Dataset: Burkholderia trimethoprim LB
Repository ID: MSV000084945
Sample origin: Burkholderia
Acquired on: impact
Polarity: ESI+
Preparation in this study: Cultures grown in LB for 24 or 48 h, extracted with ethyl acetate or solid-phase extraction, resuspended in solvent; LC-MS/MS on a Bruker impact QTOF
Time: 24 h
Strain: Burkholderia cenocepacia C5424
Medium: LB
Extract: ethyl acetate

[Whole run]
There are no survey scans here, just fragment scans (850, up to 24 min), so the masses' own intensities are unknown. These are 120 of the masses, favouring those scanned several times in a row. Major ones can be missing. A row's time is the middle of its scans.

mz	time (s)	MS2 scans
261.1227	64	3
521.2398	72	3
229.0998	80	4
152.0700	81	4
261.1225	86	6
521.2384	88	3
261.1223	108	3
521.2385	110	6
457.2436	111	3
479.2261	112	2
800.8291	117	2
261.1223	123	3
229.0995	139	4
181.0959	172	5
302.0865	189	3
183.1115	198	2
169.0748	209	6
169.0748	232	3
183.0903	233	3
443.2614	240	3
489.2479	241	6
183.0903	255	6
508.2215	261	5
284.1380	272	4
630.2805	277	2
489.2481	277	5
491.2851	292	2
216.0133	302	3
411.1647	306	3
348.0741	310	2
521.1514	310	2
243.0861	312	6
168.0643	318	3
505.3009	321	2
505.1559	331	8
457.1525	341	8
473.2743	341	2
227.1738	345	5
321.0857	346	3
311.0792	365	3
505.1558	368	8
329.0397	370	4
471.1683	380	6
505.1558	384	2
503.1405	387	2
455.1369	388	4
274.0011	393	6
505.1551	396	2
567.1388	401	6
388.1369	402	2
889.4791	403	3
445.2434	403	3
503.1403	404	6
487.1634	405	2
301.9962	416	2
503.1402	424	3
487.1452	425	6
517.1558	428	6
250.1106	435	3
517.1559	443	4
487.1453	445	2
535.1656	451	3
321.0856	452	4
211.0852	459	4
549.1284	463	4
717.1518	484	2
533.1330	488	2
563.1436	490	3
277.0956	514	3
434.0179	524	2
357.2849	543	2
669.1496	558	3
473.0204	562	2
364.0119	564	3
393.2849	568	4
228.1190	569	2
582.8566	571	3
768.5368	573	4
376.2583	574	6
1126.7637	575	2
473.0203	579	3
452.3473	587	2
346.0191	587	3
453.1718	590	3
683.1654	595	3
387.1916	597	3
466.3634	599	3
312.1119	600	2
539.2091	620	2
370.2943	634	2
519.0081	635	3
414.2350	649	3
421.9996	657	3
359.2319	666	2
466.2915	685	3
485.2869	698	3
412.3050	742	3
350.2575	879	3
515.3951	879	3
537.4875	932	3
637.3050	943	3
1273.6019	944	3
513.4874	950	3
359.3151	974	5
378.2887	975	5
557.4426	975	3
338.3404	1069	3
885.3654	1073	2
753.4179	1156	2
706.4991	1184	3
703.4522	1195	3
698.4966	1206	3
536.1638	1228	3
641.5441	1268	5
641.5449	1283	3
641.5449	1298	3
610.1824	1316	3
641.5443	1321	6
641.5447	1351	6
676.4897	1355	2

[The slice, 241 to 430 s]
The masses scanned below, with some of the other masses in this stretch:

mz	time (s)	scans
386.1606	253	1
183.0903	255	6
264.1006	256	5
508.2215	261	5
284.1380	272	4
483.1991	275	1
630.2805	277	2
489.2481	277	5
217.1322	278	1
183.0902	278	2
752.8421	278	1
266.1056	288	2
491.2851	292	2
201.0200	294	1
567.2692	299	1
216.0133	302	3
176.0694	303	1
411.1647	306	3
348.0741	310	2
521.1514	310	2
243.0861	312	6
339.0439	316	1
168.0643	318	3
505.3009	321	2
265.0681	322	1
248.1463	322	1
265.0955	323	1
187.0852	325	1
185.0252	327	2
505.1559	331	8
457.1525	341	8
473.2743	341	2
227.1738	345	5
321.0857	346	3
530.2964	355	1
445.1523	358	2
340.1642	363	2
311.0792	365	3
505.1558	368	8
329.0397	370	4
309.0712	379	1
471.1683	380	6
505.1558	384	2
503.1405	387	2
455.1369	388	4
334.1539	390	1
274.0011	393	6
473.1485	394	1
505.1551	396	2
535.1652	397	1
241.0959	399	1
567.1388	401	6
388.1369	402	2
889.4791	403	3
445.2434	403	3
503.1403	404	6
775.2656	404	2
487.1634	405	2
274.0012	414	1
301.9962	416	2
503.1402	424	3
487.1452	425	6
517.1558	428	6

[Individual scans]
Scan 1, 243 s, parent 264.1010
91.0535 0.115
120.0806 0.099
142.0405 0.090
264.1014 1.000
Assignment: Composition C17H14NO2+; not identified further. Estimated probability 0.95.
Annotated peaks: m/z 91.0535 C7H7+ (loss of C10H7NO2) | m/z 264.1014 C17H14NO2+ precursor

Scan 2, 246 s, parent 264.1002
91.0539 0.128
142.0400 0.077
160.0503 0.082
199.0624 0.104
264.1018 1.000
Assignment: Ion C17H14NO2+, likely [M+H]+ of C17H13NO2; structure open. Estimated probability 0.75.
Annotated peaks: m/z 91.0539 C7H7+ (loss of C10H7NO2) | m/z 264.1018 C17H14NO2+ precursor

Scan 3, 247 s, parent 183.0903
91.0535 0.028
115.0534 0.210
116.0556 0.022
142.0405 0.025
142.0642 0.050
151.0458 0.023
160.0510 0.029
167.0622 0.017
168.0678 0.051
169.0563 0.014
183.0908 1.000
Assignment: [M+H]+ of C12H10N2, probably Harman, Cc1nccc2c1[nH]c1ccccc12. Estimated probability 0.89. Class: Harmala alkaloids.
Annotated peaks: m/z 91.0535 C7H7+ (loss of C5H4N2) | m/z 115.0534 C9H7+ (loss of C3H4N2) | m/z 142.0642 C10H8N+ (loss of C2H3N) | m/z 183.0908 C12H11N2+ precursor
Chance of each structure for C12H10N2 [M+H]+: Harman, Cc1nccc2c1[nH]c1ccccc12: 0.89 | not listed: 0.11

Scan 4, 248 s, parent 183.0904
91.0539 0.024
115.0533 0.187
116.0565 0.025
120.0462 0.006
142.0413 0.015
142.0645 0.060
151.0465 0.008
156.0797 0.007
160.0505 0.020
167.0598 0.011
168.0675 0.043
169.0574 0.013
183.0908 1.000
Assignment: Composition C12H11N2+; not identified further. Estimated probability 1.00. Class: Harmala alkaloids.
Annotated peaks: m/z 91.0539 C7H7+ (loss of C5H4N2) | m/z 115.0533 C9H7+ (loss of C3H4N2) | m/z 142.0645 C10H8N+ (loss of C2H3N) | m/z 167.0598 C11H7N2+ (loss of CH4) | m/z 183.0908 C12H11N2+ precursor

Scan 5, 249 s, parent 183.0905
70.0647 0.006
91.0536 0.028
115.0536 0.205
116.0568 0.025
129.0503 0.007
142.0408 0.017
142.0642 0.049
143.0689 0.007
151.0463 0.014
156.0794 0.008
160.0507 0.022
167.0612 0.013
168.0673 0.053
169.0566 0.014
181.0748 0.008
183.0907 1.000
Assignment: Harman, Cc1nccc2c1[nH]c1ccccc12; C12H10N2, [M+H]+. No standard was run. Estimated probability 0.90. Class: Harmala alkaloids.
Annotated peaks: m/z 91.0536 C7H7+ (loss of C5H4N2) | m/z 115.0536 C9H7+ (loss of C3H4N2) | m/z 142.0642 C10H8N+ (loss of C2H3N) | m/z 167.0612 C11H7N2+ (loss of CH4) | m/z 183.0907 C12H11N2+ precursor
Chance of each structure for C12H10N2 [M+H]+: Harman, Cc1nccc2c1[nH]c1ccccc12: 0.90 | not listed: 0.10

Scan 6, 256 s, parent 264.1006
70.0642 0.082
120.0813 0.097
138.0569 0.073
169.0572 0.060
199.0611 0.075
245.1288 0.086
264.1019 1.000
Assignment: Composition C17H14NO2+; not identified further. A better scan would help confirm this.

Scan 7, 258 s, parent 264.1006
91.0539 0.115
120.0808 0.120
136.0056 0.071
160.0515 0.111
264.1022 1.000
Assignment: Best ion formula, uncertain: C17H14NO2+. Estimated probability 0.76.
Annotated peaks: m/z 91.0539 C7H7+ (loss of C10H7NO2) | m/z 264.1022 C17H14NO2+ precursor

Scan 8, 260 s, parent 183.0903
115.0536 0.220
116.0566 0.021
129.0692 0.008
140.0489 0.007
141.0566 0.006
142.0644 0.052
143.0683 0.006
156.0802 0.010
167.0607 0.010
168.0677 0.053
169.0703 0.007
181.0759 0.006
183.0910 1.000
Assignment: Neutral formula C12H10N2 ([M+H]+); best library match Harman, SMILES Cc1nccc2c1[nH]c1ccccc12. Belongs to Alkaloids and derivatives / Harmala alkaloids.
Annotated peaks: m/z 115.0536 C9H7+ (loss of C3H4N2) | m/z 129.0692 C10H9+ (loss of C2H2N2) | m/z 140.0489 C10H6N+ (loss of C2H5N) | m/z 142.0644 C10H8N+ (loss of C2H3N) | m/z 156.0802 C11H10N+ (loss of HCN) | m/z 167.0607 C11H7N2+ (loss of CH4) | m/z 183.0910 C12H11N2+ precursor

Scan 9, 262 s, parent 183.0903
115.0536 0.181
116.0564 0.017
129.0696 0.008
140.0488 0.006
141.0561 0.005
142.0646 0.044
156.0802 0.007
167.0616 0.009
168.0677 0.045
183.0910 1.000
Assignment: Harman, C12H10N2, [M+H]+, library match (level 2). SMILES Cc1nccc2c1[nH]c1ccccc12. Compound class: Alkaloids and derivatives > Harmala alkaloids.
Annotated peaks: m/z 115.0536 C9H7+ (loss of C3H4N2) | m/z 142.0646 C10H8N+ (loss of C2H3N) | m/z 183.0910 C12H11N2+ precursor

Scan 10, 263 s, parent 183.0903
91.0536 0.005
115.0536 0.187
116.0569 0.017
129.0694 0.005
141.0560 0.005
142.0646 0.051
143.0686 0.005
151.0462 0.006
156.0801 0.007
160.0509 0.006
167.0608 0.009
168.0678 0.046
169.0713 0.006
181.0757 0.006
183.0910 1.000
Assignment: Harman, Cc1nccc2c1[nH]c1ccccc12; C12H10N2, [M+H]+. No standard was run. Estimated probability 0.93. Class: Harmala alkaloids.
Annotated peaks: m/z 115.0536 C9H7+ (loss of C3H4N2) | m/z 142.0646 C10H8N+ (loss of C2H3N) | m/z 167.0608 C11H7N2+ (loss of CH4) | m/z 183.0910 C12H11N2+ precursor
Chance of each structure for C12H10N2 [M+H]+: Harman, Cc1nccc2c1[nH]c1ccccc12: 0.93 | not listed: 0.07

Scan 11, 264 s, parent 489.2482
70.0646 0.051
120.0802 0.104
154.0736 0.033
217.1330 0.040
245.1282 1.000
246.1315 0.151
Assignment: Composition C28H33N4O4+; not identified further. Estimated probability 1.00. Class: Carboxylic acids and derivatives.
Annotated peaks: m/z 70.0646 C4H8N+ | m/z 120.0802 C8H10N+ | m/z 217.1330 C13H17N2O+ | m/z 245.1282 C14H17N2O2+

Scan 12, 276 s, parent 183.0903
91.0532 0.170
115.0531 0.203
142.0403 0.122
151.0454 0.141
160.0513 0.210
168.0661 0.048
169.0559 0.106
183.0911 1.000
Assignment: [M+H]+ of C12H10N2, probably Harman, Cc1nccc2c1[nH]c1ccccc12.

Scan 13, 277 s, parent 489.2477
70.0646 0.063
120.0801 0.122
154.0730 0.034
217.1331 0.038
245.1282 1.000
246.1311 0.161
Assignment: Composition C28H33N4O4+; not identified further. Estimated probability 1.00. Class: Carboxylic acids and derivatives.
Annotated peaks: m/z 70.0646 C4H8N+ | m/z 120.0801 C8H10N+ | m/z 245.1282 C14H17N2O2+

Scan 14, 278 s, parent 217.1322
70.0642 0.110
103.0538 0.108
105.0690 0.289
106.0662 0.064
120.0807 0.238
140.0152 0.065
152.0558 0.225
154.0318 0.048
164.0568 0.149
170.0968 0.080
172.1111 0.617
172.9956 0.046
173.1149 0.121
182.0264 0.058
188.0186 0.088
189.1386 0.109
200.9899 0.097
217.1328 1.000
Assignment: Composition C13H17N2O+; not identified further. Possibly formed in the source. Estimated probability 0.99.
Annotated peaks: m/z 70.0642 C4H8N+ (loss of C9H9NO) | m/z 103.0538 C8H7+ (loss of C5H10N2O) | m/z 105.0690 C8H9+ (loss of C5H8N2O) | m/z 120.0807 C8H10N+ (loss of C5H7NO) | m/z 170.0968 C12H12N+ (loss of CH5NO) | m/z 172.1111 C12H14N+ (loss of CH3NO) | m/z 189.1386 C12H17N2+ (loss of CO) | m/z 217.1328 C13H17N2O+ precursor

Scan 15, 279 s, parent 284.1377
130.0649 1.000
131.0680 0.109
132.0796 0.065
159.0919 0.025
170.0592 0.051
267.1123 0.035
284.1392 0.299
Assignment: [M+H]+, C16H17N3O2, O=C1NC(Cc2c[nH]c3ccccc23)C(=O)N2CCCC12, cyclo(L-Trp-L-Pro) [level 2]. (Carboxylic acids and derivatives).
Annotated peaks: m/z 130.0649 C9H8N+ indolylmethyl (quinolinium) | m/z 132.0796 C9H10N+ (*Cc1c[nH]c2ccccc12) | m/z 159.0919 C10H11N2+ tryptophan immonium | m/z 170.0592 C11H8NO+ (loss of C5H10N2O) | m/z 284.1392 C16H18N3O2+ precursor

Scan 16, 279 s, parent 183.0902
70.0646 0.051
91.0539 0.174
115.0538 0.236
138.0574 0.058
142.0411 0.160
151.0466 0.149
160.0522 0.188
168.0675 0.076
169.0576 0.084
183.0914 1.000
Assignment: [M+H]+ of C12H10N2, probably Harman, Cc1nccc2c1[nH]c1ccccc12.

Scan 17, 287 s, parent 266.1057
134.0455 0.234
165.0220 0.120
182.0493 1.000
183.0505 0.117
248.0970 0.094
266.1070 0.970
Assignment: [M+H]+ of C11H15N5OS, probably CSc1nc(NCC=C(C)CO)c2[nH]cnc2n1. Estimated probability 0.73. Class: Imidazopyrimidines.
Annotated peaks: m/z 134.0455 C5H4N5+ (loss of C6H12OS) | m/z 165.0220 C6H5N4S+ (*c1nc(SC)nc2nc[nH]c12) | m/z 182.0493 C6H8N5S+ (*Nc1nc(SC)nc2nc[nH]c12) | m/z 248.0970 C11H14N5S+ (loss of H2O) | m/z 266.1070 C11H16N5OS+ precursor
Chance of each structure for C11H15N5OS [M+H]+: CSc1nc(NCC=C(C)CO)c2[nH]cnc2n1: 0.73 | not listed: 0.27

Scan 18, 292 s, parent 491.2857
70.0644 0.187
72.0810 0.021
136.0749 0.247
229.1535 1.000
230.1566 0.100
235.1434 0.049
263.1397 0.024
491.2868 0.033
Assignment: Composition C25H39N4O6+; not identified further. Estimated probability 1.00. Class: Carboxylic acids and derivatives.
Annotated peaks: m/z 70.0644 C4H8N+ | m/z 136.0749 C8H10NO+ | m/z 229.1535 C11H21N2O3+ | m/z 235.1434 C13H19N2O2+ | m/z 491.2868 C25H39N4O6+ precursor

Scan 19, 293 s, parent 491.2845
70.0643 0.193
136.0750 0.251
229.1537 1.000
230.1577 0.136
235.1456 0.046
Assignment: [M+H]+ of C25H38N4O6; a weak lead is tyrosyl-l-valyl-l-prolyl-l-leucine, CC(C)CC(NC(=O)C1CCCN1C(=O)C(NC(=O)C(N)Cc1ccc(O)cc1)C(C)C)C(=O)O or something close to it. Estimated probability 0.52.
Annotated peaks: m/z 70.0643 C4H8N+ | m/z 136.0750 C8H10NO+ | m/z 229.1537 C11H21N2O3+ | m/z 235.1456 C18H19+
Chance of each structure for C25H38N4O6 [M+H]+: tyrosyl-l-valyl-l-prolyl-l-leucine, CC(C)CC(NC(=O)C1CCCN1C(=O)C(NC(=O)C(N)Cc1ccc(O)cc1)C(C)C)C(=O)O: 0.45 | CCC(C)C(NC(=O)C1CCCN1C(=O)C(NC(=O)C(N)Cc1ccc(O)cc1)C(C)C)C(=O)O (in silico): 0.04 | not listed: 0.51

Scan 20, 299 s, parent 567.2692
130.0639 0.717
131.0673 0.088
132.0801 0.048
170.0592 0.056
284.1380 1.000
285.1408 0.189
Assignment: Composition C32H35N6O4+; not identified further. Estimated probability 1.00. Class: Carboxylic acids and derivatives.
Annotated peaks: m/z 130.0639 C9H8N+ | m/z 132.0801 C9H10N+ | m/z 170.0592 C11H8NO+ | m/z 284.1380 C16H18N3O2+

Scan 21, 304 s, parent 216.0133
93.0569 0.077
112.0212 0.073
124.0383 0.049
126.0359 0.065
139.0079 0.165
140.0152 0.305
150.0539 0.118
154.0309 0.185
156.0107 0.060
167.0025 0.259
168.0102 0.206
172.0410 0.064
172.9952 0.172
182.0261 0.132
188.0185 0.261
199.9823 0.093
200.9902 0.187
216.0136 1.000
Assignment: Ion C8H10NO2S2+, likely [M+H]+ of C8H9NO2S2; structure open. Estimated probability 0.94. Class: Organooxygen compounds.
Annotated peaks: m/z 112.0212 C5H6NS+ (loss of C3H4O2S) | m/z 124.0383 C6H6NO2+ (loss of C2H4S2) | m/z 126.0359 C6H8NS+ (loss of C2H2O2S) | m/z 140.0152 C6H6NOS+ (loss of C2H4OS) | m/z 150.0539 C8H8NO2+ (loss of H2S2) | m/z 154.0309 C7H8NOS+ (loss of CH2OS) | m/z 156.0107 C6H6NO2S+ (loss of C2H4S) | m/z 168.0102 C7H6NO2S+ (loss of CH4S) | m/z 172.0410 C7H10NO2S+ (loss of CS) | m/z 182.0261 C8H8NO2S+ (loss of H2S) | m/z 188.0185 C7H10NOS2+ (loss of CO) | m/z 199.9823 C7H6NO2S2+ (loss of CH4) | m/z 216.0136 C8H10NO2S2+ precursor
Chance of each structure for C8H9NO2S2 [M+H]+: CSC1=CC(=O)C(N)=C(SC)C1=O (in silico): 0.08 | CSC1=C(SC)C(=O)C(N)=CC1=O (in silico): 0.07 | not listed: 0.85

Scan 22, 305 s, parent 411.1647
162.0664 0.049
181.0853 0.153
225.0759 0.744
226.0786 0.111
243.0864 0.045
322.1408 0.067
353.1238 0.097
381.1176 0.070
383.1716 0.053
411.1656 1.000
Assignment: Ranked ion formulas (unconfirmed): C20H27O9+ 0.42; C21H23N4O5+ 0.24.

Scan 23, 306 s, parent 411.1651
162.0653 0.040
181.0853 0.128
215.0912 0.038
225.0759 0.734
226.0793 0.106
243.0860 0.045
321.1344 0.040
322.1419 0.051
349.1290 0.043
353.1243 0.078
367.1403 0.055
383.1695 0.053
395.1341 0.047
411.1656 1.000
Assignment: Ranked ion formulas (unconfirmed): C21H23N4O5+ 0.31.

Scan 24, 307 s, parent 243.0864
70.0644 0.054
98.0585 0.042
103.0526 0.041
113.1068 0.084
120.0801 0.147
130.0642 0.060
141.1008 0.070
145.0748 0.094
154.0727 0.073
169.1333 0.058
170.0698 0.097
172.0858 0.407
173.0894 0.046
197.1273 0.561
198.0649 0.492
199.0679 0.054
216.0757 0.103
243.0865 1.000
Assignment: lumichrome, Cc1cc2nc3[nH]c(=O)[nH]c(=O)c3nc2cc1C; C12H10N4O2, [M+H]+. No standard was run. Estimated probability 0.96.
Annotated peaks: m/z 103.0526 C8H7+ (loss of C4H4N4O2) | m/z 130.0642 C9H8N+ (loss of C3H3N3O2) | m/z 145.0748 C9H9N2+ (loss of C3H2N2O2) | m/z 170.0698 C10H8N3+ (loss of C2H3NO2) | m/z 172.0858 C10H10N3+ (loss of C2HNO2) | m/z 198.0649 C11H8N3O+ (loss of CH3NO) | m/z 216.0757 C11H10N3O2+ (loss of HCN) | m/z 243.0865 C12H11N4O2+ precursor
Chance of each structure for C12H10N4O2 [M+H]+: lumichrome, Cc1cc2nc3[nH]c(=O)[nH]c(=O)c3nc2cc1C: 0.96 | not listed: 0.04

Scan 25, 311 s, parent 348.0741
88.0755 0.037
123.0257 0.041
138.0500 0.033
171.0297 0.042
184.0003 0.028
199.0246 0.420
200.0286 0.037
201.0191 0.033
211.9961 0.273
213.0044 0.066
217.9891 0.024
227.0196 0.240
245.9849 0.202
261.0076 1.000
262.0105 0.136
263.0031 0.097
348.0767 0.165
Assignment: Best ion formula, uncertain: C14H22NO3S3+. Estimated probability 0.87.
Annotated peaks: m/z 123.0257 C7H7S+ | m/z 171.0297 C8H11S2+ (loss of C6H11NO3S) | m/z 199.0246 C9H11OS2+ (loss of C5H11NO2S) | m/z 227.0196 C10H11O2S2+ (loss of C4H11NOS) | m/z 261.0076 C10H13O2S3+ (loss of C4H9NO) | m/z 348.0767 C14H22NO3S3+ precursor

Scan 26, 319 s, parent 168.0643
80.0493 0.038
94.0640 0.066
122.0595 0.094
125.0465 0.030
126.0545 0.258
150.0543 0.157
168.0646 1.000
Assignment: Ion C8H10NO3+, likely [M+H]+ of C8H9NO3; structure open. Estimated probability 0.99.
Annotated peaks: m/z 80.0493 C5H6N+ (loss of C3H4O3) | m/z 94.0640 C6H8N+ (loss of C2H2O3) | m/z 122.0595 C7H8NO+ (loss of CH2O2) | m/z 126.0545 C6H8NO2+ (loss of C2H2O) | m/z 150.0543 C8H8NO2+ (loss of H2O) | m/z 168.0646 C8H10NO3+ precursor
Chance of each structure for C8H9NO3 [M+H]+: 2-acetyl-3-hydroxy-1-methylpyridin-4-one, CC(=O)c1c(O)c(=O)ccn1C: 0.06 | Pyridoxal, Cc1ncc(CO)c(C=O)c1O: 0.05 | not listed: 0.89

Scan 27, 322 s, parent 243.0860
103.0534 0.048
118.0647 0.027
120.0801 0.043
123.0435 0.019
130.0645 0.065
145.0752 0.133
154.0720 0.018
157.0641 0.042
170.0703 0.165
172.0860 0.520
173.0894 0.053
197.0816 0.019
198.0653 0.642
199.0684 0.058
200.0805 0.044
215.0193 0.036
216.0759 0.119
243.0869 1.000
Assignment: Neutral formula C12H10N4O2 ([M+H]+); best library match lumichrome, SMILES Cc1cc2nc3[nH]c(=O)[nH]c(=O)c3nc2cc1C. Belongs to Pteridines and derivatives.
Annotated peaks: m/z 103.0534 C8H7+ (loss of C4H4N4O2) | m/z 118.0647 C8H8N+ (loss of C4H3N3O2) | m/z 130.0645 C9H8N+ (loss of C3H3N3O2) | m/z 145.0752 C9H9N2+ (loss of C3H2N2O2) | m/z 170.0703 C10H8N3+ (loss of C2H3NO2) | m/z 172.0860 C10H10N3+ (loss of C2HNO2) | m/z 197.0816 C11H9N4+ (loss of CH2O2) | m/z 198.0653 C11H8N3O+ (loss of CH3NO) | m/z 200.0805 C11H10N3O+ (loss of HNCO) | m/z 216.0759 C11H10N3O2+ (loss of HCN) | m/z 243.0869 C12H11N4O2+ precursor

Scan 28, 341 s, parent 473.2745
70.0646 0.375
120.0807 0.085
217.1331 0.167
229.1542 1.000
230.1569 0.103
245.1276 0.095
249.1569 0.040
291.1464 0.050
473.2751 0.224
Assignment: Ion C25H37N4O5+, likely [M+H]+ of C25H36N4O5; structure open. Estimated probability 0.93.
Annotated peaks: m/z 70.0646 C4H8N+ | m/z 120.0807 C8H10N+ | m/z 217.1331 C13H17N2O+ | m/z 229.1542 C11H21N2O3+ | m/z 245.1276 C14H17N2O2+ | m/z 473.2751 C25H37N4O5+ precursor
Chance of each structure for C25H36N4O5 [M+H]+: CCC(C)C(NC(=O)C1CCCN1C(=O)C(Cc1ccccc1)NC(=O)C1CCCN1)C(=O)O (in silico): 0.16 | CC(C)CC(NC(=O)C1CCCN1C(=O)C(Cc1ccccc1)NC(=O)C1CCCN1)C(=O)O (in silico): 0.05 | not listed: 0.79

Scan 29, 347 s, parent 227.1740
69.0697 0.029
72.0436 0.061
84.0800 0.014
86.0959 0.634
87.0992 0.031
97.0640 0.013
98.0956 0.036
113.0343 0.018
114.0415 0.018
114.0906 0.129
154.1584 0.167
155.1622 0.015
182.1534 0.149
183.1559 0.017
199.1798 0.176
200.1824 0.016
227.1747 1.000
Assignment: Composition C12H23N2O2+; not identified further. Estimated probability 1.00. Class: Carboxylic acids and derivatives.
Annotated peaks: m/z 69.0697 C5H9+ (loss of C7H14N2O2) | m/z 72.0436 C3H6NO+ (loss of C9H17NO) | m/z 86.0959 C5H12N+ (loss of C7H11NO2) | m/z 98.0956 C6H12N+ (loss of C6H11NO2) | m/z 114.0906 C6H12NO+ (loss of C6H11NO) | m/z 154.1584 C10H20N+ (loss of C2H3NO2) | m/z 182.1534 C11H20NO+ (loss of CH3NO) | m/z 199.1798 C11H23N2O+ (loss of CO) | m/z 227.1747 C12H23N2O2+ precursor

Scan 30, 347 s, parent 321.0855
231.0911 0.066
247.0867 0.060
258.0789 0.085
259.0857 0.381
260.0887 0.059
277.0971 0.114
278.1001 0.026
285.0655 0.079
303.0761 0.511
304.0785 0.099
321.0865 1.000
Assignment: Ion C18H13N2O4+, likely [M+H]+ of C18H12N2O4; structure open. Estimated probability 0.97.
Annotated peaks: m/z 231.0911 C16H11N2+ (loss of C2H2O4) | m/z 247.0867 C16H11N2O+ (loss of C2H2O3) | m/z 259.0857 C17H11N2O+ (loss of CH2O3) | m/z 277.0971 C17H13N2O2+ (loss of CO2) | m/z 303.0761 C18H11N2O3+ (loss of H2O) | m/z 321.0865 C18H13N2O4+ precursor

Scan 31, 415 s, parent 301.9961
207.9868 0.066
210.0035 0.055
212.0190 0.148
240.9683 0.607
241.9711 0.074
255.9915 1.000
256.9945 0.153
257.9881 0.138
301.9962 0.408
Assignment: Reads as metal adduct ion. Estimated probability 0.57.

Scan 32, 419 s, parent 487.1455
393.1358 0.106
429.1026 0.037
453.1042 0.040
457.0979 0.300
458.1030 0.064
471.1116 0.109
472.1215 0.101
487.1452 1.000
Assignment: Ranked ion formulas (unconfirmed): C21H27O13+ 0.21.

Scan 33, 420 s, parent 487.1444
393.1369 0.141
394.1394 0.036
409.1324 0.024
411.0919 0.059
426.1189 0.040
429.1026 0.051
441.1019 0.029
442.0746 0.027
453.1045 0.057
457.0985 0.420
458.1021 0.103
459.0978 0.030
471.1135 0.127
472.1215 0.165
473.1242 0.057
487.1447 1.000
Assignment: Ranked ion formulas (unconfirmed): C21H27O13+ 0.41.

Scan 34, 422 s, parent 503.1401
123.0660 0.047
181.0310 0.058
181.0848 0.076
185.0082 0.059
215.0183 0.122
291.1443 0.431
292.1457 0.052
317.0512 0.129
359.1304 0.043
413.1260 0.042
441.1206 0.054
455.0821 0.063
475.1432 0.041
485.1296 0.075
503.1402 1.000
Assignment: Best ion formula, uncertain: C23H27N4O5S2+. A better scan would help confirm this. Estimated probability 0.72.
Annotated peaks: m/z 181.0310 C9H9O2S+ | m/z 181.0848 C10H13O3+ | m/z 185.0082 C8H9OS2+ | m/z 291.1443 C14H19N4O3+ | m/z 455.0821 C21H19N4O4S2+ | m/z 475.1432 C22H27N4O4S2+ (loss of CO) | m/z 485.1296 C23H25N4O4S2+ (loss of H2O) | m/z 503.1402 C23H27N4O5S2+ precursor

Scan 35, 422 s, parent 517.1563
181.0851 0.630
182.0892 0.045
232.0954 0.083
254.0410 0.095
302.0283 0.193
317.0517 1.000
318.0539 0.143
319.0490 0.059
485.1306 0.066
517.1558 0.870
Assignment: Ion C24H29N4O5S2+, likely [M+H]+ of C24H28N4O5S2; structure open. Estimated probability 0.70.
Annotated peaks: m/z 181.0851 C10H13O3+ | m/z 232.0954 C13H14NO3+ | m/z 254.0410 C10H12N3OS2+ | m/z 302.0283 C15H12NO2S2+ | m/z 485.1306 C23H25N4O4S2+ (loss of CH4O) | m/z 517.1558 C24H29N4O5S2+ precursor

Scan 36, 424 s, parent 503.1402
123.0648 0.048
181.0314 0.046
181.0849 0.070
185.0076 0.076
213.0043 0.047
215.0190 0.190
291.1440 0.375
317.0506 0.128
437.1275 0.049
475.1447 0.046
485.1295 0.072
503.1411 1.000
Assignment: Best ion formula, uncertain: C23H27N4O5S2+. A better scan would help confirm this. Estimated probability 0.69.
Annotated peaks: m/z 181.0314 C9H9O2S+ | m/z 181.0849 C10H13O3+ | m/z 185.0076 C8H9OS2+ | m/z 213.0043 C9H9O2S2+ | m/z 291.1440 C14H19N4O3+ | m/z 475.1447 C22H27N4O4S2+ (loss of CO) | m/z 485.1295 C23H25N4O4S2+ (loss of H2O) | m/z 503.1411 C23H27N4O5S2+ precursor

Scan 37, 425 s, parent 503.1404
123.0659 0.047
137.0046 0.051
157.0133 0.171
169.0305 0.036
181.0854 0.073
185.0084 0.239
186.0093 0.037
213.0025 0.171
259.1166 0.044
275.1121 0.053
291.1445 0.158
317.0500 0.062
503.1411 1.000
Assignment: Best ion formula, uncertain: C23H27N4O5S2+. A better scan would help confirm this. Estimated probability 0.68.
Annotated peaks: m/z 137.0046 C7H5OS+ | m/z 169.0305 C8H9O2S+ | m/z 181.0854 C10H13O3+ | m/z 185.0084 C8H9OS2+ | m/z 213.0025 C9H9O2S2+ | m/z 291.1445 C14H19N4O3+ | m/z 503.1411 C23H27N4O5S2+ precursor

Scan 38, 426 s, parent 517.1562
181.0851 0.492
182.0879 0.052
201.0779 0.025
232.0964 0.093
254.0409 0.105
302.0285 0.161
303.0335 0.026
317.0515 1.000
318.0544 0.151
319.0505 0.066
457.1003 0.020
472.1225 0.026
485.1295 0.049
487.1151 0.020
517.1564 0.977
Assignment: Ion C24H29N4O5S2+, likely [M+H]+ of C24H28N4O5S2; structure open. Estimated probability 0.70.
Annotated peaks: m/z 181.0851 C10H13O3+ | m/z 232.0964 C13H14NO3+ | m/z 254.0409 C10H12N3OS2+ | m/z 302.0285 C15H12NO2S2+ | m/z 485.1295 C23H25N4O4S2+ (loss of CH4O) | m/z 517.1564 C24H29N4O5S2+ precursor

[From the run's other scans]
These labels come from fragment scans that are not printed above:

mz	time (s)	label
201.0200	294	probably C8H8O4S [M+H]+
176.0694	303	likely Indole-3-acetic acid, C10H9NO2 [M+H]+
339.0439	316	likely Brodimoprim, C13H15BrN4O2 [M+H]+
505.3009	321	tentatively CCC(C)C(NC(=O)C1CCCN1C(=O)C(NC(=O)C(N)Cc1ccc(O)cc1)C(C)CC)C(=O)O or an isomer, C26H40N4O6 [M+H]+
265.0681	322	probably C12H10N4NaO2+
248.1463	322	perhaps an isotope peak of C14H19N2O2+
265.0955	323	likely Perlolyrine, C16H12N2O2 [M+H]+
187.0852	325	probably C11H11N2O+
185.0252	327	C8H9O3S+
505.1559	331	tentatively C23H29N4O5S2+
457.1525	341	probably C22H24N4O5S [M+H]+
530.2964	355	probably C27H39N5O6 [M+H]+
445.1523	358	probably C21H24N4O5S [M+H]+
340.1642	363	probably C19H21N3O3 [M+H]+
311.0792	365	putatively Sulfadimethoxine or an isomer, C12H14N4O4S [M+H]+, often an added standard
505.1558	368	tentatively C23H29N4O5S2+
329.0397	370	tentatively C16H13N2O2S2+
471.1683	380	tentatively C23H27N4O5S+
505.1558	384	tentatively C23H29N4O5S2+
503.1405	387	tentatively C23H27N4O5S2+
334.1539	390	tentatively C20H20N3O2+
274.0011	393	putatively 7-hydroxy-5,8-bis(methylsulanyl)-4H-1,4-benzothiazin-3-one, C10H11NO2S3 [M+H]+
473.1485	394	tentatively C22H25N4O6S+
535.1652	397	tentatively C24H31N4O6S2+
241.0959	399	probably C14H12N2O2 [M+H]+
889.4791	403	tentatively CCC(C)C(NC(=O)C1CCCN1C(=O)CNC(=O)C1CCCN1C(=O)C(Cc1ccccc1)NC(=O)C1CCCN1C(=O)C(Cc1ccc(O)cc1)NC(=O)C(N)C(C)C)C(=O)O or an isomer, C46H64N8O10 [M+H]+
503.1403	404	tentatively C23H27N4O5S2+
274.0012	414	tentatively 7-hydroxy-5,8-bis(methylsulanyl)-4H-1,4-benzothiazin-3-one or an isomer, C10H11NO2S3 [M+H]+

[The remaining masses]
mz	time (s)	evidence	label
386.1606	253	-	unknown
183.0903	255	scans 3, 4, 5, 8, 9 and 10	likely Harman, C12H10N2 [M+H]+
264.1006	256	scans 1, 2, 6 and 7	probably C17H13NO2 [M+H]+
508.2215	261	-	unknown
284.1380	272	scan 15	putatively cyclo(L-Trp-L-Pro), C16H17N3O2 [M+H]+
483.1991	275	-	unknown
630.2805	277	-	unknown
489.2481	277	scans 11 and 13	C28H33N4O4+
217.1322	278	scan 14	C13H17N2O+
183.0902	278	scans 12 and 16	likely Harman, C12H10N2 [M+H]+
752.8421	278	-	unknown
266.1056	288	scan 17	likely CSc1nc(NCC=C(C)CO)c2[nH]cnc2n1, C11H15N5OS [M+H]+
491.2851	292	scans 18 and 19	tentatively tyrosyl-l-valyl-l-prolyl-l-leucine or an isomer, C25H38N4O6 [M+H]+
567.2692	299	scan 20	C32H35N6O4+
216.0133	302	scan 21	probably C8H9NO2S2 [M+H]+
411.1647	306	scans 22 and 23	unknown
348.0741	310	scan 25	tentatively C14H22NO3S3+
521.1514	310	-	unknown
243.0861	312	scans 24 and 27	lumichrome, C12H10N4O2 [M+H]+
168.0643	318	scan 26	probably C8H9NO3 [M+H]+
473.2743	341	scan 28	probably C25H36N4O5 [M+H]+
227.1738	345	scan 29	C12H23N2O2+
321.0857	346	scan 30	probably C18H12N2O4 [M+H]+
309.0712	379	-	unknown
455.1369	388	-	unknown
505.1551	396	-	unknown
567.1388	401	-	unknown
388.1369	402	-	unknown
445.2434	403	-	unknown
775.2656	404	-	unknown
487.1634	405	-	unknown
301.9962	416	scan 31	probably a metal adduct ion
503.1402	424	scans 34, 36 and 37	tentatively C23H27N4O5S2+
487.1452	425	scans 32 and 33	unknown
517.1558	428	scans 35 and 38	probably C24H28N4O5S2 [M+H]+